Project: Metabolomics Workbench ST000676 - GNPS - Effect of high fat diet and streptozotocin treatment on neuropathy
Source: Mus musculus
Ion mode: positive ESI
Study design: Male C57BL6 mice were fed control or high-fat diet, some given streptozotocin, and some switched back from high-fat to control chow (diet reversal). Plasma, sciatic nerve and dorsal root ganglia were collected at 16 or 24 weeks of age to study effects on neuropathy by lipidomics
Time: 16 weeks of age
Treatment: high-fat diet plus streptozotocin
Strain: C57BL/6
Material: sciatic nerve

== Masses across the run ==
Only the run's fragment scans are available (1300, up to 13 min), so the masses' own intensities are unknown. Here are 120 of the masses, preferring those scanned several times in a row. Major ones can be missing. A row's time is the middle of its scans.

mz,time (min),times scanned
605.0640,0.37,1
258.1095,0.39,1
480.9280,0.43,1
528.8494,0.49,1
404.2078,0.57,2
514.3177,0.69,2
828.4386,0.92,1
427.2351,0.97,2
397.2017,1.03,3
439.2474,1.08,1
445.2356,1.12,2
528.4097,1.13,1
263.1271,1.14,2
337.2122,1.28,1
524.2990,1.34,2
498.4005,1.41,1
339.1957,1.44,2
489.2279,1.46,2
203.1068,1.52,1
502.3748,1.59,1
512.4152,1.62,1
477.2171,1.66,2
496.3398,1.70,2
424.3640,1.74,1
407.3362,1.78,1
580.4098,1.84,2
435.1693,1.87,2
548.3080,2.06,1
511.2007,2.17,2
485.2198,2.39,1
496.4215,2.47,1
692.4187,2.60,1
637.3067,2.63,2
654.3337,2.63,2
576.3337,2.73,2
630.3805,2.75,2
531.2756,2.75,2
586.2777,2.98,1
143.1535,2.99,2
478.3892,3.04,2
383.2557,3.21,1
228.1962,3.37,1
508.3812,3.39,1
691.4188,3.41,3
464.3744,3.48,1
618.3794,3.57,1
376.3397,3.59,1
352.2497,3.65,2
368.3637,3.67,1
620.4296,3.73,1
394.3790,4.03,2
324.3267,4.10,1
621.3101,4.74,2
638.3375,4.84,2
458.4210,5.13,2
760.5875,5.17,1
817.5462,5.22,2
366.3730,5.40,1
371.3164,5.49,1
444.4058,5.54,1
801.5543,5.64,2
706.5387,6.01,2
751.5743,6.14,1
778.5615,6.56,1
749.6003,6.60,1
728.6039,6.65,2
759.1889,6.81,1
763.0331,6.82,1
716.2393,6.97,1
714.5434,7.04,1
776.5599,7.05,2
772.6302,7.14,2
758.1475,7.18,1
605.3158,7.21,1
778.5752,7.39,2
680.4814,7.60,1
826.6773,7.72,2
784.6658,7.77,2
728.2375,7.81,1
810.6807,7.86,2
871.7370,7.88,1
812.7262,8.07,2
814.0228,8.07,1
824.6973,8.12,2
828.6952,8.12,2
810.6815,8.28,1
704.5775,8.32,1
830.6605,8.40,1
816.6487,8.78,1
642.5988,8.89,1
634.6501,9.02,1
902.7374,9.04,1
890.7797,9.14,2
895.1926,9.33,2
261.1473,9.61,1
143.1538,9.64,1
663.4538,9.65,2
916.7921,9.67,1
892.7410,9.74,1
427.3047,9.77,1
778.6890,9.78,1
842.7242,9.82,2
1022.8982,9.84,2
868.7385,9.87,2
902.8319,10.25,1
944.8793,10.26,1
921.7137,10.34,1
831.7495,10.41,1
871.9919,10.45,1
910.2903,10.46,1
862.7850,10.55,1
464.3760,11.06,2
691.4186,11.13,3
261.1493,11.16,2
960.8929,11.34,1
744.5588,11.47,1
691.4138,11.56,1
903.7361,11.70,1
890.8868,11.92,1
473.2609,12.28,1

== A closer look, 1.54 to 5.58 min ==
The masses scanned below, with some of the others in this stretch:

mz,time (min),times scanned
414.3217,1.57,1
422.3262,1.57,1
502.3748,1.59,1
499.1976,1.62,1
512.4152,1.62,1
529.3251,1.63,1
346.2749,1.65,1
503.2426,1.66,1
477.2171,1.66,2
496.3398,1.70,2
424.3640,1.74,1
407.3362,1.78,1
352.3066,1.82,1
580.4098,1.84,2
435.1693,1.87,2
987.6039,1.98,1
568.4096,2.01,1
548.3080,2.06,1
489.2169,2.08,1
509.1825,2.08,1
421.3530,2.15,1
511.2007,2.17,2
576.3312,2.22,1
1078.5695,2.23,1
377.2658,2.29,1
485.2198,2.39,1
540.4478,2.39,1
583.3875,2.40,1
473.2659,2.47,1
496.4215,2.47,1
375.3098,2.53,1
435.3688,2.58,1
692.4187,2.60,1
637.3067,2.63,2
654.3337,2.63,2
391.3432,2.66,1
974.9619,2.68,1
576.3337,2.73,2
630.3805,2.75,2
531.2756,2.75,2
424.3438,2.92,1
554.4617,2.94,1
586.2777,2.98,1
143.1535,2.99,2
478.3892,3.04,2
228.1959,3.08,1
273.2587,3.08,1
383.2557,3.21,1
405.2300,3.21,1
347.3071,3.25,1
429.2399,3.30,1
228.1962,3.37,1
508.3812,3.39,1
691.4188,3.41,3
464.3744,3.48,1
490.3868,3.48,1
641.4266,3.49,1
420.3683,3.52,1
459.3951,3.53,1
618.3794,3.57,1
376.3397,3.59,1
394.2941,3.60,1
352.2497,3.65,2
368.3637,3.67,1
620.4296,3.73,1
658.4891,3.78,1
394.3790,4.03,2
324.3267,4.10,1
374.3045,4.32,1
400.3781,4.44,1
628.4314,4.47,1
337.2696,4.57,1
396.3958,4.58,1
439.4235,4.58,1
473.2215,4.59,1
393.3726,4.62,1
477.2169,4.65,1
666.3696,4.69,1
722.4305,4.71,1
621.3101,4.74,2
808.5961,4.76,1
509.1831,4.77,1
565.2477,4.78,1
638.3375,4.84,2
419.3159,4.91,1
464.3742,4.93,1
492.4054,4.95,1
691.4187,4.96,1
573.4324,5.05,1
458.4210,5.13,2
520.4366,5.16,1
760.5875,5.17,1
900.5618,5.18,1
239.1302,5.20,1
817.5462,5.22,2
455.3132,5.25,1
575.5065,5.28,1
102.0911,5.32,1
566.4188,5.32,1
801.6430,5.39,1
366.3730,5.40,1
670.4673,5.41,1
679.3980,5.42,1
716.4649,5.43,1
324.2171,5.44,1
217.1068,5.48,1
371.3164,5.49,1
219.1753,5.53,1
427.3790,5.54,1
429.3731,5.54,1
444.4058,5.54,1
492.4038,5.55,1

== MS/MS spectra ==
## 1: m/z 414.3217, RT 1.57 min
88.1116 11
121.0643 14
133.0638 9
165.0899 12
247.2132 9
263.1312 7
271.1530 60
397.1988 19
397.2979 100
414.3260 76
Fragments with one fitting formula: 88.1116 C5H14N+. Formula: undetermined. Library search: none.

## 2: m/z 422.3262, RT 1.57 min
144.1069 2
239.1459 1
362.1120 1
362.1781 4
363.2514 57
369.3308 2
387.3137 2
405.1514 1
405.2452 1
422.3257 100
Ion formula probably C23H45NNaO4+. Class: Fatty Acyls. This scan alone may not settle the call.
Peak assignments: 363.2514 = C20H36NaO4+ (C3H9N lost); 422.3257 = C23H45NNaO4+ precursor

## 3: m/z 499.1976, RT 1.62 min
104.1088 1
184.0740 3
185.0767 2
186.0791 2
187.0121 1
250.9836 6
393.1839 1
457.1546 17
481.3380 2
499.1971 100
Ion formula probably C22H38NaO7P2+. This ion alone may not settle the call.

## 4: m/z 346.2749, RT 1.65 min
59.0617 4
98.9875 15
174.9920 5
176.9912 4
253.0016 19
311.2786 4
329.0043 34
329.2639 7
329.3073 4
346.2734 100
Ion formula probably C22H36NO2+. This scan alone may not settle the call.

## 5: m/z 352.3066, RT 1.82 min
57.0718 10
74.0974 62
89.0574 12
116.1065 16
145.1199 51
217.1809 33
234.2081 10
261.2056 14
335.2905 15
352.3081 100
Fragments with one fitting formula: 74.0974 C4H12N+. Formula: undetermined. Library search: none.

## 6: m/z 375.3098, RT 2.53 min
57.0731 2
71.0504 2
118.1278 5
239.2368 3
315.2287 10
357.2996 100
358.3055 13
Ion C21H43O5+; neutral C21H42O5, RDBE 1; structure open.
Peak assignments: 357.2996 = C21H41O4+ (H2O lost)

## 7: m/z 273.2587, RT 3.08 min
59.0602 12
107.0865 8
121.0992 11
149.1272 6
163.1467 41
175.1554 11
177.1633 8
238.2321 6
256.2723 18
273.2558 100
The ion is C20H33+.

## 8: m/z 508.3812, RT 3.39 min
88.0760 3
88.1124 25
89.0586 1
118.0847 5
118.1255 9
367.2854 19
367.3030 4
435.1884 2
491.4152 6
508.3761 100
Fragments with one fitting formula: 88.1124 C5H14N+, 88.0760 C4H10NO+. Formula: undetermined. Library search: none.

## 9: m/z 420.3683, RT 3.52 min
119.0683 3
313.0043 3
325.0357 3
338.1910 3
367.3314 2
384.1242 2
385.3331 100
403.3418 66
Ion C23H50NO5+, likely [M+NH4]+ of C23H46O5; structure open.
Chance of each structure for C23H46O5 [M+NH4]+: [3-hydroxy-2,2-bis(hydroxymethyl)propyl] octadecanoate, CCCCCCCCCCCCCCCCCC(=O)OCC(CO)(CO)CO 7%; CC(C)CCCCCCCCCCCCCCC(=O)OCC(CO)(CO)CO 5%; none of these 88%
Peak assignments: 385.3331 = C23H45O4+ (H2O + NH3 lost); 403.3418 = C23H47O5+ (NH3 lost)

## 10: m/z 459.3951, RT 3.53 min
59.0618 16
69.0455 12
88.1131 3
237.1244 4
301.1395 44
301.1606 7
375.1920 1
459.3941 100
Fragments with one fitting formula: 88.1131 C5H14N+, 69.0455 C3H5N2+. Formula: undetermined. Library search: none.

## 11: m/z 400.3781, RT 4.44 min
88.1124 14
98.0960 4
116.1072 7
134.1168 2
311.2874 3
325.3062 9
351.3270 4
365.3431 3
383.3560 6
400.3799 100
Ion C24H50NO3+, likely [M+H]+ of C24H49NO3; structure open. Class: Fatty Acyls. This scan alone may not settle the call.
Chance of each structure for C24H49NO3 [M+H]+: N,N-bis(2-hydroxypropyl)octadecanamide, CCCCCCCCCCCCCCCCCC(=O)N(CC(C)O)CC(C)O 6%; N,N-bis(3-hydroxypropyl)octadecanamide, CCCCCCCCCCCCCCCCCC(=O)N(CCCO)CCCO 4%; none of these 90%
Peak assignments: 88.1124 = C5H14N+; 98.0960 = C6H12N+; 116.1072 = C6H14NO+; 134.1168 = C6H16NO2+; 351.3270 = C23H43O2+; 365.3431 = C24H45O2+ (H2O + NH3 lost); 400.3799 = C24H50NO3+ precursor

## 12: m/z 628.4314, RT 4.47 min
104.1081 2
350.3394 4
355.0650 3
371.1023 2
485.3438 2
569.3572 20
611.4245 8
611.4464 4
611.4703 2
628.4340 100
Likely the lipid LPC 24:1 (C32H64NO7P, [M+Na]+).
Peak assignments: 569.3572 = C29H55NaO7P+ (C3H9N lost); 628.4340 = C32H64NNaO7P+ precursor

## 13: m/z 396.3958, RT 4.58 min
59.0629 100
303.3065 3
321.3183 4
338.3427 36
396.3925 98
Ion formula probably C24H50N3O+. This ion alone may not settle the call.

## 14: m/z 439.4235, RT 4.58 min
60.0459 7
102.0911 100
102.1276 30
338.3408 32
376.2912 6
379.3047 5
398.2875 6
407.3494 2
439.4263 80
Fragments with one fitting formula: 102.1276 C6H16N+. Tentative formulas, best first: C27H55N2O2+, score 0.11. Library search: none.

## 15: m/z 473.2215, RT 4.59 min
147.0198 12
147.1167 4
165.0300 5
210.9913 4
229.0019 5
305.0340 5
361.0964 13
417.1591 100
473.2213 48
Neutral losses: C4H8 to 417.1591. Tentative formulas, best first: C23H39O6P2+, score 0.30. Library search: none.

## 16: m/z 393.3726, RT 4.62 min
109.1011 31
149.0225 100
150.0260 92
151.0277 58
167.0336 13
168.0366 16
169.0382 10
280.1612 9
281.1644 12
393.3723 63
Ion formula probably C26H49O2+. This ion alone may not settle the call. Some main peaks are unassigned, so the spectrum may be mixed.

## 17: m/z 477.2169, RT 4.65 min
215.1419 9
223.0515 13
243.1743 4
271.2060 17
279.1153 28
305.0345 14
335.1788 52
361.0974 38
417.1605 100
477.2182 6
Tentative formulas, best first: C31H29N2O3+, score 0.09. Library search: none.

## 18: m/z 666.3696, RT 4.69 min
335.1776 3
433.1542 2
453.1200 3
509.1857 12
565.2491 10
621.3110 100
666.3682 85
Neutral losses: C2H7N to 621.3110. Tentative formulas, best first: C31H56NO14+, score 0.37. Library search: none.

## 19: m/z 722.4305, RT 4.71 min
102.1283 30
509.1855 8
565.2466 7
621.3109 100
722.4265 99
Fragments with one fitting formula: 102.1283 C6H16N+. Tentative formulas, best first: C35H64NO14+, score 0.14. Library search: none.

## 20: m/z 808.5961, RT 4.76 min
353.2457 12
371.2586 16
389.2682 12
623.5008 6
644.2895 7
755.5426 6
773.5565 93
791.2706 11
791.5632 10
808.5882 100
Ion formula probably C46H82NO10+. This scan alone may not settle the call.
Peak assignments: 353.2457 = C24H33O2+; 371.2586 = C24H35O3+; 389.2682 = C24H37O4+; 755.5426 = C46H75O8+ (2 H2O + NH3 lost); 773.5565 = C46H77O9+ (H2O + NH3 lost); 791.5632 = C46H79O10+ (NH3 lost); 808.5882 = C46H82NO10+ precursor

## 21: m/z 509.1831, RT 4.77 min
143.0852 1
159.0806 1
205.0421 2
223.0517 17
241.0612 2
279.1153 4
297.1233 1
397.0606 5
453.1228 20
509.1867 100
Likely metal adduct ion.

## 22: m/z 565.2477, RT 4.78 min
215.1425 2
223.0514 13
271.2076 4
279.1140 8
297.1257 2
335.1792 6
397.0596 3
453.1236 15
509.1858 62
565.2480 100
Ion formula probably C29H43O7P2+.
Peak assignments: 223.0514 = C11H12O3P+; 279.1140 = C15H20O3P+; 335.1792 = C26H23+; 397.0596 = C17H19O7P2+ (C12H24 lost); 453.1236 = C21H27O7P2+ (C8H16 lost); 509.1858 = C25H35O7P2+ (C4H8 lost); 565.2480 = C29H43O7P2+ precursor

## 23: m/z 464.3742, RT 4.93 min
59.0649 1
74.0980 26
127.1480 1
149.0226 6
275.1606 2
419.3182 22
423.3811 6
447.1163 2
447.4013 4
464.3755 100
Ion formula probably C28H50NO4+. This scan alone may not settle the call.

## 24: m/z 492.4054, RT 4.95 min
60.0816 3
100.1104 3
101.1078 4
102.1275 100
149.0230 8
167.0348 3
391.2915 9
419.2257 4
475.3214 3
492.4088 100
Tentative formulas, best first: C30H54NO4+, score 0.69. Top candidate: [M+H]+ of C30H53NO4. Assuming C30H54NO4+: peaks explained: 149.0230 C8H5O3+, 102.1275 C6H16N+. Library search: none.

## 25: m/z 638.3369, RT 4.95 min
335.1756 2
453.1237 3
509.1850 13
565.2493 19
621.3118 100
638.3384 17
Ion formula probably C33H54NO7P2+.
Chance of each structure for C33H50O7P2 [M+NH4]+: CC(C)(C)c1ccc(OP2OCC3(CO2)COP(=O)(Oc2ccc(C(C)(C)C)cc2C(C)(C)C)OC3)c(C(C)(C)C)c1 39%; none of these 61%
Peak assignments: 509.1850 = C25H35O7P2+ (C8H19N lost); 565.2493 = C29H43O7P2+ (C4H11N lost); 621.3118 = C33H51O7P2+ (NH3 lost); 638.3384 = C33H54NO7P2+ precursor

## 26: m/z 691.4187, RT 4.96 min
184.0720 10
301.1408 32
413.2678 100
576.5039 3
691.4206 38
Ion formula probably C40H60NaO8+. This scan alone may not settle the call.
Peak assignments: 301.1408 = C16H22NaO4+; 691.4206 = C40H60NaO8+ precursor

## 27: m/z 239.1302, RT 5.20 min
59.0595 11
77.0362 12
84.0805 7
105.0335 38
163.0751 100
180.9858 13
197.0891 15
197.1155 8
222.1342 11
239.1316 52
Fragments with one fitting formula: 84.0805 C5H10N+, 59.0595 C2H7N2+. Formula: undetermined. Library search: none.

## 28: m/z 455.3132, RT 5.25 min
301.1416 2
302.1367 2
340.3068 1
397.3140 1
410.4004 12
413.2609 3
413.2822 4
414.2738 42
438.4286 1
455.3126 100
Ion C27H44NaO4+, likely [M+Na]+ of C27H44O4; structure open. Class: Benzene and substituted derivatives. This ion alone may not settle the call.
Peak assignments: 301.1416 = C16H22NaO4+ (C11H22 lost); 414.2738 = C24H39NaO4+•; 455.3126 = C27H44NaO4+ precursor

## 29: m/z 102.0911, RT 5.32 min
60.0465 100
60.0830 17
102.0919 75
Ion formula probably C5H12NO+.

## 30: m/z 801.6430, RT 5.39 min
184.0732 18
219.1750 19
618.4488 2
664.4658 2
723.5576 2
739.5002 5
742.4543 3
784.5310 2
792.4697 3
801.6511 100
Ion formula probably C45H90N2O7P+. This scan alone may not settle the call.
Peak assignments: 184.0732 = C5H15NO4P+; 219.1750 = C15H23O+; 618.4488 = C33H65NO7P+ (C12H25N lost); 723.5576 = C42H78NO6P+•; 801.6511 = C45H90N2O7P+ precursor

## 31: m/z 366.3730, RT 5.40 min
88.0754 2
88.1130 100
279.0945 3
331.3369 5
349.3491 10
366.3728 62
[M+H]+ of C24H47NO; a weak lead is N-pentylnonadec-9-enamide, CCCCCCCCCC=CCCCCCCCC(=O)NCCCCC or something close to it.
Chance of each structure for C24H47NO [M+H]+: N-pentylnonadec-9-enamide, CCCCCCCCCC=CCCCCCCCC(=O)NCCCCC 16%; none of these 84%
Peak assignments: 88.1130 = C5H14N+; 331.3369 = C24H43+ (H2O + NH3 lost); 366.3728 = C24H48NO+ precursor

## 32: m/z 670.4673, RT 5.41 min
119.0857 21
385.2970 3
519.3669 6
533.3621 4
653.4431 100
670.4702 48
Ion C40H64NO7+, likely [M+NH4]+ of C40H60O7; structure open.
Peak assignments: 119.0857 = C9H11+; 519.3669 = C31H51O6+ (C9H13NO lost); 653.4431 = C40H61O7+ (NH3 lost); 670.4702 = C40H64NO7+ precursor

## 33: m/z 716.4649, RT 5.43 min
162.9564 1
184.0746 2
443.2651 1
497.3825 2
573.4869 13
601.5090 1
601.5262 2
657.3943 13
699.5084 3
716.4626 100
Ion formula probably C39H68NNaO7P+.

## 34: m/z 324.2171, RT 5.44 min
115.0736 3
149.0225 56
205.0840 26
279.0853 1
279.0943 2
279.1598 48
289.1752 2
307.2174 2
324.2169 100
Ion formula probably C18H30NO4+. This scan alone may not settle the call.
Peak assignments: 149.0225 = C8H5O3+; 279.1598 = C16H23O4+ (C2H7N lost); 324.2169 = C18H30NO4+ precursor

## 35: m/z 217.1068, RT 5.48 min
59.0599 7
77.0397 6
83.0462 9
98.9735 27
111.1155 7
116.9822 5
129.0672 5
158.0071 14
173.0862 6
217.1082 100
Ion formula probably C10H17O5+. This spectrum alone may not be enough to confirm it.

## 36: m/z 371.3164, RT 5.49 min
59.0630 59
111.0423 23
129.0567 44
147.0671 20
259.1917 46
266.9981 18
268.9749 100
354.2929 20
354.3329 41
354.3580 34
The ion is C22H43O4+. This scan alone may not settle the call.

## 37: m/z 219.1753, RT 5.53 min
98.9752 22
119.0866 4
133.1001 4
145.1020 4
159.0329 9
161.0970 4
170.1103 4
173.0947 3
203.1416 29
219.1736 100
The ion is C15H23O+.

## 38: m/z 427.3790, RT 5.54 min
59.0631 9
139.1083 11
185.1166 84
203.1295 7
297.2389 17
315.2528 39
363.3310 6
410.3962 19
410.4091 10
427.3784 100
Ion C26H51O4+, likely [M+H]+ of C26H50O4; structure open. This scan alone may not settle the call.
Peak assignments: 185.1166 = C10H17O3+; 315.2528 = C18H35O4+ (C8H16 lost); 427.3784 = C26H51O4+ precursor

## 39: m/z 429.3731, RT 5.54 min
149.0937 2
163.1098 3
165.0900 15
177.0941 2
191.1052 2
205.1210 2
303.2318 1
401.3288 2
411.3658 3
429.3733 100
The ion is C29H49O2+. Class: Prenol lipids. This scan alone may not settle the call.
Chance of each structure for C29H48O2 [M+H]+: Cc1c(C)c2c(c(C)c1O)C=CC(C)(CCCC(C)CCCC(C)CCCC(C)C)O2 24%; C=C(C)C(CCC(C)CCCC(C)C)CCC1(C)CCc2c(C)c(O)c(C)c(C)c2O1 4%; none of these 72%
Peak assignments: 165.0900 = C10H13O2+; 191.1052 = C12H15O2+; 205.1210 = C13H17O2+; 303.2318 = C20H31O2+ (C9H18 lost); 429.3733 = C29H49O2+ precursor

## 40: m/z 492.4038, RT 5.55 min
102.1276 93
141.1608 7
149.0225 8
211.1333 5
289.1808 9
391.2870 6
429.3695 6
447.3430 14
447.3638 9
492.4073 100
Ion formula probably C30H54NO4+.
Peak assignments: 102.1276 = C6H16N+; 149.0225 = C8H5O3+; 211.1333 = C12H19O3+; 429.3695 = C29H49O2+ (CH5NO2 lost); 447.3430 = C28H47O4+ (C2H7N lost); 492.4073 = C30H54NO4+ precursor

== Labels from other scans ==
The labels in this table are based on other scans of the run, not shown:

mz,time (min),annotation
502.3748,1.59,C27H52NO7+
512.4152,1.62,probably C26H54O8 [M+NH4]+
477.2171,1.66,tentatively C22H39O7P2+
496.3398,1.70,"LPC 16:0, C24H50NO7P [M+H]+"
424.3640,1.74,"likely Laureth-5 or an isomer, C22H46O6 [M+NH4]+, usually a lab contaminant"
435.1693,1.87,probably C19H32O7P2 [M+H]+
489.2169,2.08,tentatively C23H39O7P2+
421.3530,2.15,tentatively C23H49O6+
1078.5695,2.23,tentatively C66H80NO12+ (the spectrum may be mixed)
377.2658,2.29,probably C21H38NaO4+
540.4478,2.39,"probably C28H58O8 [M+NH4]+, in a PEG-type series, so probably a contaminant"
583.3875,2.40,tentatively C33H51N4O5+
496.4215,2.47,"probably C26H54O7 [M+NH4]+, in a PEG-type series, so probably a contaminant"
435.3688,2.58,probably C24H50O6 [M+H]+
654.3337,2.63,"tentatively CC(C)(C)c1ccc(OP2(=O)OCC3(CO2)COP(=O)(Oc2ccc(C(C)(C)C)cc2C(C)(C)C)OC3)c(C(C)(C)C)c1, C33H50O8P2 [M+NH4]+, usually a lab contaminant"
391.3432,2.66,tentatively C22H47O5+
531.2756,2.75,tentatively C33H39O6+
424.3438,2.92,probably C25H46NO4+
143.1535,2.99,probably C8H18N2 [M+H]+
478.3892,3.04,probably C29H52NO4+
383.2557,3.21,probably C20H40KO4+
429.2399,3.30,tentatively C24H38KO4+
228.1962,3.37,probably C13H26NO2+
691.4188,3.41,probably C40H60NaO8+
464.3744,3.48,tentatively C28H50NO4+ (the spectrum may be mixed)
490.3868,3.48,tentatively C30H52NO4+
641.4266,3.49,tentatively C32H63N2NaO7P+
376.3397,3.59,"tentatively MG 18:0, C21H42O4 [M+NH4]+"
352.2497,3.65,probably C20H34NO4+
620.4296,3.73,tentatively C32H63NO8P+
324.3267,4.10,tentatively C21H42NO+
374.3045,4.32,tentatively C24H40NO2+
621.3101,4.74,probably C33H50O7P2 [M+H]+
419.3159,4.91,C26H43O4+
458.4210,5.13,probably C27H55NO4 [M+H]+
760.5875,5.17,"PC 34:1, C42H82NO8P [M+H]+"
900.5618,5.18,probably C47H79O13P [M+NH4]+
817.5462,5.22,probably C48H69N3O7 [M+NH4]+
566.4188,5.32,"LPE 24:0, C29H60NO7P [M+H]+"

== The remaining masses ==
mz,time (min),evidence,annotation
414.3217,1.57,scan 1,not assigned
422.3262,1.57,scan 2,tentatively C23H45NNaO4+
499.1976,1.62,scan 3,tentatively C22H38NaO7P2+
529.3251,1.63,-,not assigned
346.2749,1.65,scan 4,tentatively C22H36NO2+
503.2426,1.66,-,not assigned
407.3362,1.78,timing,"probably [M+H]+ of the molecule that gives 424.3640 (likely Laureth-5 or an isomer), usually a lab contaminant"
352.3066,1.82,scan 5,not assigned
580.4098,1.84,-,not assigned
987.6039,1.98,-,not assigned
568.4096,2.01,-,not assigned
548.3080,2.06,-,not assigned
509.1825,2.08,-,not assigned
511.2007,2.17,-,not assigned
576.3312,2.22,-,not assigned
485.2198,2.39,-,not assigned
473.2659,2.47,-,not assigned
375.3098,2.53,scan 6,C21H43O5+
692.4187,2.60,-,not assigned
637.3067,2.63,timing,"probably [M+H]+ of the molecule that gives 654.3337 (C33H50O8P2), usually a lab contaminant"
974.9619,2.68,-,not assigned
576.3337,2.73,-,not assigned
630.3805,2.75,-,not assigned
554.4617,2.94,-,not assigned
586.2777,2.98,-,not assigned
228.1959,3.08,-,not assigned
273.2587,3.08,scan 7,probably C20H33+
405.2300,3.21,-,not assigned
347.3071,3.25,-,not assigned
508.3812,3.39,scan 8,not assigned
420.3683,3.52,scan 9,probably C23H46O5 [M+NH4]+
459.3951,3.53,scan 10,not assigned
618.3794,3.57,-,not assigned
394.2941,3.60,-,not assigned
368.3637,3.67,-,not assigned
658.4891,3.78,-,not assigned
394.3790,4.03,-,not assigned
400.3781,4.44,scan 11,probably C24H49NO3 [M+H]+
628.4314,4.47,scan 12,"likely LPC 24:1, C32H64NO7P [M+Na]+"
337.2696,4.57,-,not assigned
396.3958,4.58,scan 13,tentatively C24H50N3O+
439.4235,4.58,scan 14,not assigned
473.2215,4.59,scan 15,not assigned
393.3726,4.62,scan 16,tentatively C26H49O2+ (the spectrum may be mixed)
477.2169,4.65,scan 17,not assigned
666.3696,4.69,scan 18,not assigned
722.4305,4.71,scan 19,not assigned
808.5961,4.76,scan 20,tentatively C46H82NO10+
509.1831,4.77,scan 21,probably a metal adduct ion
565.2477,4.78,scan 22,tentatively C29H43O7P2+
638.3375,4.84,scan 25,tentatively C33H54NO7P2+
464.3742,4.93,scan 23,tentatively C28H50NO4+
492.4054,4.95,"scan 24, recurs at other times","not assigned (perhaps background, or a peak's tail)"
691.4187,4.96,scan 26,tentatively C40H60NaO8+
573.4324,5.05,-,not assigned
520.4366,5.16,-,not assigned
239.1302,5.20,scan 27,not assigned
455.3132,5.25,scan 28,probably C27H44O4 [M+Na]+
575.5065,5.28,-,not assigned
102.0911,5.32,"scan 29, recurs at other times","tentatively C5H12NO+ (perhaps background, or a peak's tail)"
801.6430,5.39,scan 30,tentatively C45H90N2O7P+
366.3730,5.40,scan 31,"tentatively N-pentylnonadec-9-enamide or an isomer, C24H47NO [M+H]+"
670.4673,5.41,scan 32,probably C40H60O7 [M+NH4]+
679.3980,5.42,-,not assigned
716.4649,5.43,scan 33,tentatively C39H68NNaO7P+
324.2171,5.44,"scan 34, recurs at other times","tentatively C18H30NO4+ (perhaps background, or a peak's tail)"
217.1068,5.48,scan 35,tentatively C10H17O5+
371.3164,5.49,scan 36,probably C22H43O4+
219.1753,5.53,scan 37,probably C15H23O+
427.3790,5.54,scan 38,probably C26H50O4 [M+H]+
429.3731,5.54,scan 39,probably C29H49O2+
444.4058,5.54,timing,probably [M+NH4]+ of the molecule that gives 427.3790 (C26H50O4)
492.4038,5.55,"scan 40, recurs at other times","tentatively C30H54NO4+ (perhaps background, or a peak's tail)"

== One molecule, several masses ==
- At 1.74 min, 2 masses probably come from one molecule, likely Laureth-5 or an isomer (C22H46O6), usually a lab contaminant: 424.3640 [M+NH4]+ and 407.3362 [M+H]+.
- At 2.63 min, 2 masses probably come from one molecule, tentatively CC(C)(C)c1ccc(OP2(=O)OCC3(CO2)COP(=O)(Oc2ccc(C(C)(C)C)cc2C(C)(C)C)OC3)c(C(C)(C)C)c1 (C33H50O8P2), usually a lab contaminant: 654.3337 [M+NH4]+ and 637.3067 [M+H]+.
- At 5.54 min, 2 masses probably come from one molecule, C26H50O4: 427.3790 [M+H]+ and 444.4058 [M+NH4]+.